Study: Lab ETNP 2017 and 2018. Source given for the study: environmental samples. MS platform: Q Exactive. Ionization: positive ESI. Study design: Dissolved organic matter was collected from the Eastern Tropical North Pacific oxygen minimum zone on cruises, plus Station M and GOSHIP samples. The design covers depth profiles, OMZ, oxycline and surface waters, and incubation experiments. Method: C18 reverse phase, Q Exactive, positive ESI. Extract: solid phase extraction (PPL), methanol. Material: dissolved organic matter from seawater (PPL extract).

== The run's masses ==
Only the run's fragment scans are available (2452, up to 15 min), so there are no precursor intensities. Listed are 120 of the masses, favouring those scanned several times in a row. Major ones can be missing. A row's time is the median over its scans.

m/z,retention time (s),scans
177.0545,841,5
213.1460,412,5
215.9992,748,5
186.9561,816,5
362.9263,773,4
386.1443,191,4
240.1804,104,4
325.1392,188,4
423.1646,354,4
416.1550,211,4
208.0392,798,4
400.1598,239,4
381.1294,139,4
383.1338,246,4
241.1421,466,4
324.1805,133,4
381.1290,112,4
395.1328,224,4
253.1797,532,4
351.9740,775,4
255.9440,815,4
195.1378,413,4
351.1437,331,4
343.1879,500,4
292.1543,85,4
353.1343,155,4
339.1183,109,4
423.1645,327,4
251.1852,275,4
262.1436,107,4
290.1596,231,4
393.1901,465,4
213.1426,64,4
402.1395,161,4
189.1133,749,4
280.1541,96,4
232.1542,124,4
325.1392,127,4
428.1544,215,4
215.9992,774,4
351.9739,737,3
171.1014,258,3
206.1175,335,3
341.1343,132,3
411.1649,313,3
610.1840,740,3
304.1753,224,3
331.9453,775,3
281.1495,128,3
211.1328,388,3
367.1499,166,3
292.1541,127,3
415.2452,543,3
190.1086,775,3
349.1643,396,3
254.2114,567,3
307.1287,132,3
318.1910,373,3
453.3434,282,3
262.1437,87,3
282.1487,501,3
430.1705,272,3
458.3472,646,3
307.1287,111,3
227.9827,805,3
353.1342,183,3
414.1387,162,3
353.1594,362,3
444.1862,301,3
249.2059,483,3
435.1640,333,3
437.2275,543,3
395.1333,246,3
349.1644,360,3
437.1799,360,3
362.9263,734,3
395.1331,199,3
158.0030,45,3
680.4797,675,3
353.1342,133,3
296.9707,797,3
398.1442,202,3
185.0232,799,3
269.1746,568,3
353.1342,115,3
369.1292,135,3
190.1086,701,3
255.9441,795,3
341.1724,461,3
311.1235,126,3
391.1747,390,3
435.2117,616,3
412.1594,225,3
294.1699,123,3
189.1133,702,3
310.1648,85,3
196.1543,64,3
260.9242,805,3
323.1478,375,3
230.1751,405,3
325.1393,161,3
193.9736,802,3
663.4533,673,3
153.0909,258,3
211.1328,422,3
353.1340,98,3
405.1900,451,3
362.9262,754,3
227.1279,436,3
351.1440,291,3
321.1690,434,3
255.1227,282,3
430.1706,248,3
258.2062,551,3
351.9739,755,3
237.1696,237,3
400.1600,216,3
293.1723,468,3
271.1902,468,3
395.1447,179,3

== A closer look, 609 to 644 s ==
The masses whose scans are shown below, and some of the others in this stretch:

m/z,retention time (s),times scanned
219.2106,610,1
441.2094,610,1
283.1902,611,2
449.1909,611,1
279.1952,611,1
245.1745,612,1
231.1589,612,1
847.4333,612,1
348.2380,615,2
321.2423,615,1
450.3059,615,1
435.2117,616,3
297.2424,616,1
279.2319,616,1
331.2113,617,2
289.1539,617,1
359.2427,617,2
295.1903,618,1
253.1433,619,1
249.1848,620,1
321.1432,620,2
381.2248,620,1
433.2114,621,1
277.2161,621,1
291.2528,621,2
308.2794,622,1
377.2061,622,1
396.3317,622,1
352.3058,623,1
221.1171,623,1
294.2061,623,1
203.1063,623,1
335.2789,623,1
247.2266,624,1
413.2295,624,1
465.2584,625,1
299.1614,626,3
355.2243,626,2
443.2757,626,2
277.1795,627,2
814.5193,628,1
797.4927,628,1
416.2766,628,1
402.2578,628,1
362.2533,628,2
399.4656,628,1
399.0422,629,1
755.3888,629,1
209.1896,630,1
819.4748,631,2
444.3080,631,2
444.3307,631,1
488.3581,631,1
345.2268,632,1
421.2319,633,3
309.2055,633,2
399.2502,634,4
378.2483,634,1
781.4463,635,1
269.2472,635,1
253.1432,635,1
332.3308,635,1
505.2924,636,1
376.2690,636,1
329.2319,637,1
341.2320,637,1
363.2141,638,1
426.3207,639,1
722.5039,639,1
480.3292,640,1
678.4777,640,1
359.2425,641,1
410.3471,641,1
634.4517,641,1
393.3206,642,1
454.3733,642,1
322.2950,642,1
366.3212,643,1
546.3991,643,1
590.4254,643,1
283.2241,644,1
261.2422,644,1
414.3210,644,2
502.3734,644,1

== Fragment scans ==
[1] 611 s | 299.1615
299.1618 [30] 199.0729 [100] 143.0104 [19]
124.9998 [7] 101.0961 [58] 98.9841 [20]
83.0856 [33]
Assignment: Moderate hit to Bis(2-butoxyethyl) hydrogen phosphate, CCCCOCCOP(=O)(O)OCCOCCCC; C12H27O6P as [M+H]+. The formula is firmer than the structure.

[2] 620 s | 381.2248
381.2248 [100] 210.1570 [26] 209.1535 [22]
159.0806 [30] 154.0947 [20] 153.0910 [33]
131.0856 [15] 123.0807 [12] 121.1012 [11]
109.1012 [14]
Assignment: C19H34NaO6+; most likely C19H34O6 as [M+Na]+. No structure assigned. This ion alone may not settle the call. (p = 0.91)

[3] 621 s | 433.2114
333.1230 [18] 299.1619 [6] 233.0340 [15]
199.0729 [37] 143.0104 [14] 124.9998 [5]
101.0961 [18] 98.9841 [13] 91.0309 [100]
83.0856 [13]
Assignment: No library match. Tentative formulas, best first: C17H39O8P2+ 0.25; C22H35NaO5P+ 0.10. Fragments with one fitting formula: 101.0961 C6H13O+, 83.0856 C6H11+.

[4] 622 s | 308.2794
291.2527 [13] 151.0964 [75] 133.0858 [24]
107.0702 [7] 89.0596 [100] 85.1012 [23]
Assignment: Tentatively 2-[2-(2-decoxyethoxy)ethoxy]ethanol, CCCCCCCCCCOCCOCCOCCO or a related isomer (C16H34O4, [M+NH4]+). (p = 0.56)

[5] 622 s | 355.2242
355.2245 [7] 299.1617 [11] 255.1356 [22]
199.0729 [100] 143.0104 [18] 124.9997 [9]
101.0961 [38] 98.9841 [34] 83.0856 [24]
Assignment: C16H36O6P+; most likely C16H35O6P as [M+H]+. No structure assigned. (p = 0.99).
Chance of each structure for C16H35O6P [M+H]+: CCCCOCCOP(=O)(OCCCC)OCCOCCCC (in silico), p=0.22 | something else, p=0.78

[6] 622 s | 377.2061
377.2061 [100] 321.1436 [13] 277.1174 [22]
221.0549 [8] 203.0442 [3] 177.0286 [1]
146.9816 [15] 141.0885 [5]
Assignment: Appears at about the same time as scan 5, and the two masses fit one molecule, C16H35O6P, as [M+H]+ there and [M+Na]+ here. The ion is then C16H35NaO6P+.
Chance of each structure for C16H35O6P [M+Na]+: CCCCOCCOP(=O)(OCCCC)OCCOCCCC (in silico), p=0.22 | something else, p=0.78

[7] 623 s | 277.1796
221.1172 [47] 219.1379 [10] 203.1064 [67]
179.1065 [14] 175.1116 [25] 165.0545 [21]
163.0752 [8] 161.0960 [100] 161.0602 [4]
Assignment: The ion is C17H25O3+. (p = 1.00)

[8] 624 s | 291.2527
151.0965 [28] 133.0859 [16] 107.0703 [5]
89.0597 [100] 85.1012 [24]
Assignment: Comes out with scan 4, and the two masses fit one molecule, C16H34O4, as [M+NH4]+ there and [M+H]+ here. That would make the ion C16H35O4+.

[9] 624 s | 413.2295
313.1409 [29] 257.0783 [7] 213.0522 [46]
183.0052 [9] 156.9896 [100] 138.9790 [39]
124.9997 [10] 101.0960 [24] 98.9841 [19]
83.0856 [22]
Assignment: Assigned product ions: 313.1409 C12H26O7P+, 213.0522 C6H14O6P+, 156.9896 C2H6O6P+, 138.9790 C2H4O5P+. C18H38O8P+; most likely C18H37O8P as [M+H]+. No structure assigned. (p = 0.95).
Chance of each structure for C18H37O8P [M+H]+: CCCCOCCOP(=O)(OCCOCCCC)OCC(=O)OCCCC (in silico), p=0.17 | something else, p=0.83

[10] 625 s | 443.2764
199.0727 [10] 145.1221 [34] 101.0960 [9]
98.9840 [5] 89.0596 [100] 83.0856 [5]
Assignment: Assigned ions: 199.0727 C6H16O5P+, 145.1221 C8H17O2+, 89.0596 C4H9O2+. C20H44O8P+; most likely C20H43O8P as [M+H]+. No structure assigned. (p = 0.97).
Chance of each structure for C20H43O8P [M+H]+: CCCCOCCOCCOP(=O)(OCCOCCCC)OCCOCCCC (in silico), p=0.09 | CCCCOCCOCCOP(=O)(OCCCC)OCCOCCOCCCC (in silico), p=0.08 | something else, p=0.83

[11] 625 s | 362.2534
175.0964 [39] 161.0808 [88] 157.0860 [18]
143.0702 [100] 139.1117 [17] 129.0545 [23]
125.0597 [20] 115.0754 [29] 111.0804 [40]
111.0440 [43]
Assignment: C18H36NO6+; most likely C18H32O6 as [M+NH4]+. No structure assigned. (p = 0.87)

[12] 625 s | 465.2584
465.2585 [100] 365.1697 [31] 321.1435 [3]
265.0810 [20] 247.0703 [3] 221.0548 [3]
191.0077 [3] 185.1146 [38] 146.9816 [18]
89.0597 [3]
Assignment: Comes out with scan 10, and the two masses fit one molecule, C20H43O8P, as [M+H]+ there and [M+Na]+ here. So this ion is probably C20H43NaO8P+.

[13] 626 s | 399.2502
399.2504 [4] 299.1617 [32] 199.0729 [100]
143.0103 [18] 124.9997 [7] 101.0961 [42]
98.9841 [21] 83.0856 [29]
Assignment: C18H39O7P, seen as [M+H]+. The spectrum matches Tri(butoxyethyl)phosphate, C(COCCCC)OP(=O)(OCCOCCCC)OCCOCCCC (MSI level 2).

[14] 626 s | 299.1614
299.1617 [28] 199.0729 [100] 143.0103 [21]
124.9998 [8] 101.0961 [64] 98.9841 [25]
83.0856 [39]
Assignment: Tentative: Bis(2-butoxyethyl) hydrogen phosphate (C12H27O6P, [M+H]+), CCCCOCCOP(=O)(O)OCCOCCCC, or a close isomer.

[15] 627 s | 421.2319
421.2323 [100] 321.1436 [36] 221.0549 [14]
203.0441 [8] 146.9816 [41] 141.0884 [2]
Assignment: The ion is C18H39NaO7P+. (p = 1.00)

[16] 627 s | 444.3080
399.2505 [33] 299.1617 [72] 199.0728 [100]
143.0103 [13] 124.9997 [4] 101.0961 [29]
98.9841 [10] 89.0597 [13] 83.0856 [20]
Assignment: C20H47NO7P+; most likely C20H43O7P as [M+NH4]+. No structure assigned. (p = 0.84).
Chance of each structure for C20H43O7P [M+NH4]+: CCCCCCOCCOP(=O)(OCCOCCCC)OCCOCCCC (in silico), p=0.10 | something else, p=0.90

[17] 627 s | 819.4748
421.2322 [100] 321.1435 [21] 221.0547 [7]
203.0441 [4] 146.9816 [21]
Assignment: The ion is C36H78NaO14P2+. (p = 0.99)

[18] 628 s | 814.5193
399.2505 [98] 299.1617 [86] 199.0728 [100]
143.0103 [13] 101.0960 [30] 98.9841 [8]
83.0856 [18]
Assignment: [2M+NH4]+ of C18H39O7P, probably Tri(butoxyethyl)phosphate, CCCCOCCOP(=O)(OCCOCCCC)OCCOCCCC. This ion alone may not settle the call. (p = 0.83)

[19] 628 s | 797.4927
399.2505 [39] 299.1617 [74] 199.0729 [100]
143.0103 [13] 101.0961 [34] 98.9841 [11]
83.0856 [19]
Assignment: Appears at about the same time as scan 18, and the two masses fit one molecule, C18H39O7P, as [2M+NH4]+ there and [2M+H]+ here. That would make the ion C36H79O14P2+.

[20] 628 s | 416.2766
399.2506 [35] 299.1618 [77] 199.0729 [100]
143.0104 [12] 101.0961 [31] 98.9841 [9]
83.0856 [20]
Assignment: Elutes with scan 18, and the two masses fit one molecule, C18H39O7P, as [2M+NH4]+ there and [M+NH4]+ here. [M+NH4]+ of C18H39O7P, probably Tri(butoxyethyl)phosphate, CCCCOCCOP(=O)(OCCOCCCC)OCCOCCCC. (p = 0.80). Likely class: Organic phosphoric acids and derivatives.
Chance of each structure for C18H39O7P [M+NH4]+: Tri(butoxyethyl)phosphate, CCCCOCCOP(=O)(OCCOCCCC)OCCOCCCC, p=0.80 | tris[2-(2-methylpropoxy)ethyl] phosphate, CC(C)COCCOP(=O)(OCCOCC(C)C)OCCOCC(C)C, p=0.08 | something else, p=0.12

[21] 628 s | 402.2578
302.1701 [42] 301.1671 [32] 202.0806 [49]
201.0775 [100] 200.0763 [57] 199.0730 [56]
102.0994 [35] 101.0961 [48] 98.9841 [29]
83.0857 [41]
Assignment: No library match. Formula: undetermined. Fragments with one fitting formula: 101.0961 C6H13O+, 83.0857 C6H11+.

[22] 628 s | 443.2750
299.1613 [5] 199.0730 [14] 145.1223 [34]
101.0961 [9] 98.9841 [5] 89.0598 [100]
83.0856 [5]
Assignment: C20H44O8P+; most likely C20H43O8P as [M+H]+. No structure assigned. (p = 0.97). Likely class: Organic phosphoric acids and derivatives.
Chance of each structure for C20H43O8P [M+H]+: CCCCOCCOCCOP(=O)(OCCOCCCC)OCCOCCCC (in silico), p=0.09 | CCCCOCCOCCOP(=O)(OCCCC)OCCOCCOCCCC (in silico), p=0.08 | something else, p=0.83

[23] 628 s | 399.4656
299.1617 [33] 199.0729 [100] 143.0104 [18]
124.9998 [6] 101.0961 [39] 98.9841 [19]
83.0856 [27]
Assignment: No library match. Formula: undetermined. Fragments with one fitting formula: 101.0961 C6H13O+, 83.0856 C6H11+.

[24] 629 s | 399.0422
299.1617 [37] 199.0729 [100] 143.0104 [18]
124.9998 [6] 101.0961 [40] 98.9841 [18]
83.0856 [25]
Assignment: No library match. Formula: undetermined. Fragments with one fitting formula: 101.0961 C6H13O+, 83.0856 C6H11+.

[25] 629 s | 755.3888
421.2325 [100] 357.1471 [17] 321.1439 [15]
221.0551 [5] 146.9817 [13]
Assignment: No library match. Tentative formulas, best first: C40H61NaO10P+ 0.33.

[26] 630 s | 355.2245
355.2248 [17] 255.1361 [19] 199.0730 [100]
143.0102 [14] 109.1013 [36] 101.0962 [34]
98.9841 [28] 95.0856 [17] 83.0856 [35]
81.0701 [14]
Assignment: Fragment formulas: 199.0730 C6H16O5P+, 109.1013 C8H13+, 83.0856 C6H11+. C16H36O6P+; most likely C16H35O6P as [M+H]+. No structure assigned. (p = 0.94).
Chance of each structure for C16H35O6P [M+H]+: CCCCOCCOP(=O)(OCCCC)OCCOCCCC (in silico), p=0.22 | something else, p=0.78

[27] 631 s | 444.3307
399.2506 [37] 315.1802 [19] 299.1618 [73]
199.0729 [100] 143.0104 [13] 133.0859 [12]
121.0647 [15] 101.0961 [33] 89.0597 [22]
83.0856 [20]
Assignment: Assigned product ions: 101.0961 C6H13O+, 83.0856 C6H11+. C24H46NO6+; most likely C24H42O6 as [M+NH4]+. No structure assigned. Some main peaks are unassigned, so the spectrum may be mixed.

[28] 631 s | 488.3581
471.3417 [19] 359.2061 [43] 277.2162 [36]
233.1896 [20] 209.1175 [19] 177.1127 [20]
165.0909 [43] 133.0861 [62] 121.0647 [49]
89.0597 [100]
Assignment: C26H50NO7+; most likely C26H46O7 as [M+NH4]+. No structure assigned. (p = 0.97).
Chance of each structure for C26H46O7 [M+NH4]+: CC(C)(C)CC(C)(C)c1ccc(OCCOCCOCCOCCOCCOCCO)cc1, p=0.51 | something else, p=0.49

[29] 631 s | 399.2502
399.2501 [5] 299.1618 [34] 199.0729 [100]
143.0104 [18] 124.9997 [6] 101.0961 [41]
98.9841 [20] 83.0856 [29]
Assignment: Neutral formula C18H39O7P ([M+H]+); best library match Tri(butoxyethyl)phosphate, SMILES CCCCOCCOP(=O)(OCCOCCCC)OCCOCCCC.

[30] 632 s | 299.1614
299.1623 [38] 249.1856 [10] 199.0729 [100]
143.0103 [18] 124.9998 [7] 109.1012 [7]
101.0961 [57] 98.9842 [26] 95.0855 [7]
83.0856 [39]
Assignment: Fragment formulas: 199.0729 C6H16O5P+, 101.0961 C6H13O+. Likely Bis(2-butoxyethyl) hydrogen phosphate, CCCCOCCOP(=O)(O)OCCOCCCC or a close isomer (C12H27O6P, [M+H]+). (p = 0.81). Likely class: Organic phosphoric acids and derivatives.
Chance of each structure for C12H27O6P [M+H]+: Bis(2-butoxyethyl) hydrogen phosphate, CCCCOCCOP(=O)(O)OCCOCCCC, p=0.15 | something else, p=0.85

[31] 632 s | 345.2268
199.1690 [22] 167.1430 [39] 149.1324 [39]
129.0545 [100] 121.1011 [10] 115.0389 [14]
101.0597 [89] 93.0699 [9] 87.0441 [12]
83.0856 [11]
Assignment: Elutes with scan 11, and together they fit one molecule, C18H32O6, as [M+NH4]+ there and [M+H]+ here. The ion is then C18H33O6+.

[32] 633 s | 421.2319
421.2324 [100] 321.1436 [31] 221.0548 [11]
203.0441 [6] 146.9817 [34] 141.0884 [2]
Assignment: Peaks explained: 321.1436 C12H27NaO6P+, 221.0548 C6H15NaO5P+, 146.9817 C2H5NaO4P+. The ion is C18H39NaO7P+. (p = 1.00) Likely class: Organic phosphoric acids and derivatives.

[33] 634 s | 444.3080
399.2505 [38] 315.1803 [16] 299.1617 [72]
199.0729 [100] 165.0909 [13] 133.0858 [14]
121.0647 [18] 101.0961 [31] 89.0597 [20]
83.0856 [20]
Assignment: Assigned product ions: 399.2505 C18H40O7P+, 299.1617 C12H28O6P+, 199.0729 C6H16O5P+, 101.0961 C6H13O+, 89.0597 C4H9O2+, 83.0856 C6H11+. C20H47NO7P+; most likely C20H43O7P as [M+NH4]+. No structure assigned. (p = 0.81).
Chance of each structure for C20H43O7P [M+NH4]+: CCCCCCOCCOP(=O)(OCCOCCCC)OCCOCCCC (in silico), p=0.10 | something else, p=0.90

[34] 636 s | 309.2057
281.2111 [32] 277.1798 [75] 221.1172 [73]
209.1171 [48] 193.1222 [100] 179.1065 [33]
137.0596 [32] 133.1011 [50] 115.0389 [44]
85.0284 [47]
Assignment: C18H29O4+; most likely C18H28O4 as [M+H]+. No structure assigned. (p = 0.74)

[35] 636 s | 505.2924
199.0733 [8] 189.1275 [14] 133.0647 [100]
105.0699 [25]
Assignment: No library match. Tentative formulas, best first: C25H46O8P+ 0.35. Fragments with one fitting formula: 105.0699 C8H9+.

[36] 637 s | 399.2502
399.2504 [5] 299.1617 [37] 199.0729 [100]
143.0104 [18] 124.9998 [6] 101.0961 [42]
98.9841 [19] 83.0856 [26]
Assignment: Assigned ions: 199.0729 C6H16O5P+, 101.0961 C6H13O+. [M+H]+, C18H39O7P, CCCCOCCOP(=O)(OCCOCCCC)OCCOCCCC, Tri(butoxyethyl)phosphate [level 2]

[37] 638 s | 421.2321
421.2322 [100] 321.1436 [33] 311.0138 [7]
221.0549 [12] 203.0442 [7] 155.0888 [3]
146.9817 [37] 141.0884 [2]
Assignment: The ion is C18H39NaO7P+. (p = 1.00)

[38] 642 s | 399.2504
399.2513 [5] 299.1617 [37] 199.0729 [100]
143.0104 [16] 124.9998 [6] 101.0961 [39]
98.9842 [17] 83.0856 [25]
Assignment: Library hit: Tri(butoxyethyl)phosphate; C18H39O7P; [M+H]+; CCCCOCCOP(=O)(OCCOCCCC)OCCOCCCC.

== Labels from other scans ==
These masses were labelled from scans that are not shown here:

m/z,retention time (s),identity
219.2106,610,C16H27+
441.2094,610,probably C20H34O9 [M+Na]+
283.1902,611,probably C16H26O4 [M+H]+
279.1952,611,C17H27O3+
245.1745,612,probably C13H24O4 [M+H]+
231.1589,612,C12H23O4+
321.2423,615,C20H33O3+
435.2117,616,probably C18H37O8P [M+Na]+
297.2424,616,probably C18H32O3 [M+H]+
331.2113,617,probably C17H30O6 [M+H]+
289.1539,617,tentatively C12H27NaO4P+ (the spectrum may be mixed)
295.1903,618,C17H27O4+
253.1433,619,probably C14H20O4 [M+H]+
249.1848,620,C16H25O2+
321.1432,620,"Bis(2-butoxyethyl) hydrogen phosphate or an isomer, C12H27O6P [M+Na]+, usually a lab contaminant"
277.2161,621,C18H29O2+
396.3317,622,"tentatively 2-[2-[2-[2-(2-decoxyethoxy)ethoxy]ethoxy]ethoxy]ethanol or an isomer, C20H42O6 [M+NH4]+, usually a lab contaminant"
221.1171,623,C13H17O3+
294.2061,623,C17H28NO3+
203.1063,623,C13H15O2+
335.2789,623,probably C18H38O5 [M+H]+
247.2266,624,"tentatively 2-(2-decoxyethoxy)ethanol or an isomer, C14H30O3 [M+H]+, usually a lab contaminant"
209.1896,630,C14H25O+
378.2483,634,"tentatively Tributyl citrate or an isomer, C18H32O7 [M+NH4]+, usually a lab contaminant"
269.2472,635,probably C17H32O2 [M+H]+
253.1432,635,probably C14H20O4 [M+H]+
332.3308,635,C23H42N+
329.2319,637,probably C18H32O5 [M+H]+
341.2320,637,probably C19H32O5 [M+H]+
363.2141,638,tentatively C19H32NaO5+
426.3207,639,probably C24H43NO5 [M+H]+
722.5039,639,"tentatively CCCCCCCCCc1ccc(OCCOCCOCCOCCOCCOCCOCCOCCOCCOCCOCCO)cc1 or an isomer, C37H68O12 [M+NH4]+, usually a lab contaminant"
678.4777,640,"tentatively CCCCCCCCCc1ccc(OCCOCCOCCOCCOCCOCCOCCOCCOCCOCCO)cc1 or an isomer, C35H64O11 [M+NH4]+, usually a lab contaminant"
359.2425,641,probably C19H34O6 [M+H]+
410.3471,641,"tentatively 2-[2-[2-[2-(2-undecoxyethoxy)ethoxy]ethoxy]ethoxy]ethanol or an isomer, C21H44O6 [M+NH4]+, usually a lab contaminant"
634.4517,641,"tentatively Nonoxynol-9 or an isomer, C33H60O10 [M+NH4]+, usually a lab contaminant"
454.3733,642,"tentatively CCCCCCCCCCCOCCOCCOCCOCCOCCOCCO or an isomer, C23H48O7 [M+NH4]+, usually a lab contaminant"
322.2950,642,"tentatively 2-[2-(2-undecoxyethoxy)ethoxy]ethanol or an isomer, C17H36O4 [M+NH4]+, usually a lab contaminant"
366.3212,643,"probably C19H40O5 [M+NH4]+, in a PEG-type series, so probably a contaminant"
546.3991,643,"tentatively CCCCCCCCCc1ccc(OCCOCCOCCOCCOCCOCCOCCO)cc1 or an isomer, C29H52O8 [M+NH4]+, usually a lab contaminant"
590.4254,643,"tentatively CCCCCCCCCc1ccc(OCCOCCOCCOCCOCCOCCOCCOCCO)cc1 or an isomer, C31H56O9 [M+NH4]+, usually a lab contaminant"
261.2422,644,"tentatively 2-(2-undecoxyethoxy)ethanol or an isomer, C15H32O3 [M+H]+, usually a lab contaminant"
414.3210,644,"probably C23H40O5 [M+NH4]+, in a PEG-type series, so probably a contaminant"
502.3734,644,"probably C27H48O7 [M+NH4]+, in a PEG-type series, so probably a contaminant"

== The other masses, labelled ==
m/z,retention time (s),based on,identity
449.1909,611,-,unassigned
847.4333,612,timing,probably [2M+Na]+ of the molecule that gives 435.2117 (C18H37O8P)
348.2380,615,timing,probably [M+NH4]+ of the molecule that gives 331.2113 (C17H30O6)
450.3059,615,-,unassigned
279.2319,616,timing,probably [M+H-H2O]+ of the molecule that gives 297.2424 (C18H32O3)
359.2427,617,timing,probably [M+H]+ of the molecule that gives 381.2248 (C19H34O6)
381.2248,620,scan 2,probably C19H34O6 [M+Na]+
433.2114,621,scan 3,unassigned
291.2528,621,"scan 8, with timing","probably [M+H]+ of the molecule that gives 308.2794 (tentatively 2-[2-(2-decoxyethoxy)ethoxy]ethanol or an isomer), usually a lab contaminant"
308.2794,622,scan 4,"tentatively 2-[2-(2-decoxyethoxy)ethoxy]ethanol or an isomer, C16H34O4 [M+NH4]+, usually a lab contaminant"
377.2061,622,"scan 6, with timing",probably [M+Na]+ of the molecule that gives 355.2243 (C16H35O6P)
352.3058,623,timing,probably [M+NH4]+ of the molecule that gives 335.2789 (C18H38O5)
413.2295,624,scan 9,probably C18H37O8P [M+H]+
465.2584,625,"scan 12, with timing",probably [M+Na]+ of the molecule that gives 443.2757 (C20H43O8P)
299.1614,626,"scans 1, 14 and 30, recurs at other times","likely Bis(2-butoxyethyl) hydrogen phosphate or an isomer, C12H27O6P [M+H]+, usually a lab contaminant (perhaps background, or a peak's tail)"
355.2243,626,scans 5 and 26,probably C16H35O6P [M+H]+
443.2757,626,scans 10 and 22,probably C20H43O8P [M+H]+
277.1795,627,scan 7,C17H25O3+
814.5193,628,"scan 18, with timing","probably [2M+NH4]+ of the molecule that gives 416.2766 (likely Tri(butoxyethyl)phosphate), usually a lab contaminant"
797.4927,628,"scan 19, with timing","probably [2M+H]+ of the molecule that gives 416.2766 (likely Tri(butoxyethyl)phosphate), usually a lab contaminant"
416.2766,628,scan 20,"likely Tri(butoxyethyl)phosphate, C18H39O7P [M+NH4]+, usually a lab contaminant"
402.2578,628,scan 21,unassigned
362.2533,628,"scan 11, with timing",probably [M+NH4]+ of the molecule that gives 345.2268 (C18H32O6)
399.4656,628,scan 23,unassigned
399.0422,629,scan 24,unassigned
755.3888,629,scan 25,unassigned
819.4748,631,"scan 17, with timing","probably [2M+Na]+ of the molecule that gives 416.2766 (likely Tri(butoxyethyl)phosphate), usually a lab contaminant"
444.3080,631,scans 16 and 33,probably C20H43O7P [M+NH4]+
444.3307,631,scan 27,probably C24H42O6 [M+NH4]+ (the spectrum may be mixed)
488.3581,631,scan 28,probably C26H46O7 [M+NH4]+
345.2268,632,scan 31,probably C18H32O6 [M+H]+
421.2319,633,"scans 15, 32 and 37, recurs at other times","C18H39NaO7P+ (perhaps background, or a peak's tail)"
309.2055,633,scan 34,probably C18H28O4 [M+H]+
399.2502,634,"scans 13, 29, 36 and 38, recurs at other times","putatively Tri(butoxyethyl)phosphate, C18H39O7P [M+H]+, usually a lab contaminant (perhaps background, or a peak's tail)"
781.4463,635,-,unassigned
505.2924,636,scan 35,unassigned
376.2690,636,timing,probably [M+NH4]+ of the molecule that gives 359.2425 (C19H34O6)
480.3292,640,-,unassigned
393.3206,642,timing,"probably [M+H]+ of the molecule that gives 410.3471 (C21H44O6), usually a lab contaminant"
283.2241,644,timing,"probably [M+Na]+ of the molecule that gives 261.2422 (tentatively 2-(2-undecoxyethoxy)ethanol or an isomer), usually a lab contaminant"

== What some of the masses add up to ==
- At 616 s, 2 masses probably come from one molecule, C18H37O8P: 435.2117 [M+Na]+ and 847.4333 [2M+Na]+.
- At 616 s, 2 masses probably come from one molecule, C18H32O3: 297.2424 [M+H]+ and 279.2319 [M+H-H2O]+.
- At 617 s, 2 masses probably come from one molecule, C17H30O6: 331.2113 [M+H]+ and 348.2380 [M+NH4]+.
- At 620 s, 2 masses probably come from one molecule, C19H34O6: 381.2248 [M+Na]+ and 359.2427 [M+H]+.
- At 622 s, 2 masses probably come from one molecule, tentatively 2-[2-(2-decoxyethoxy)ethoxy]ethanol or an isomer (C16H34O4), usually a lab contaminant: 308.2794 [M+NH4]+ and 291.2528 [M+H]+.
- At 623 s, 2 masses probably come from one molecule, C18H38O5: 335.2789 [M+H]+ and 352.3058 [M+NH4]+.
- At 626 s, 2 masses probably come from one molecule, C16H35O6P: 355.2243 [M+H]+ and 377.2061 [M+Na]+.
- At 626 s, 2 masses probably come from one molecule, C20H43O8P: 443.2757 [M+H]+ and 465.2584 [M+Na]+.
- At 628 s, 4 masses probably come from one molecule, likely Tri(butoxyethyl)phosphate (C18H39O7P), usually a lab contaminant: 416.2766 [M+NH4]+, 797.4927 [2M+H]+, 819.4748 [2M+Na]+ and 814.5193 [2M+NH4]+.
- At 632 s, 2 masses probably come from one molecule, C18H32O6: 345.2268 [M+H]+ and 362.2533 [M+NH4]+.
- At 641 s, 2 masses probably come from one molecule, C19H34O6: 359.2425 [M+H]+ and 376.2690 [M+NH4]+.
- At 641 s, 2 masses probably come from one molecule, tentatively 2-[2-[2-[2-(2-undecoxyethoxy)ethoxy]ethoxy]ethoxy]ethanol or an isomer (C21H44O6), usually a lab contaminant: 410.3471 [M+NH4]+ and 393.3206 [M+H]+.
- At 644 s, 2 masses probably come from one molecule, tentatively 2-(2-undecoxyethoxy)ethanol or an isomer (C15H32O3), usually a lab contaminant: 261.2422 [M+H]+ and 283.2241 [M+Na]+.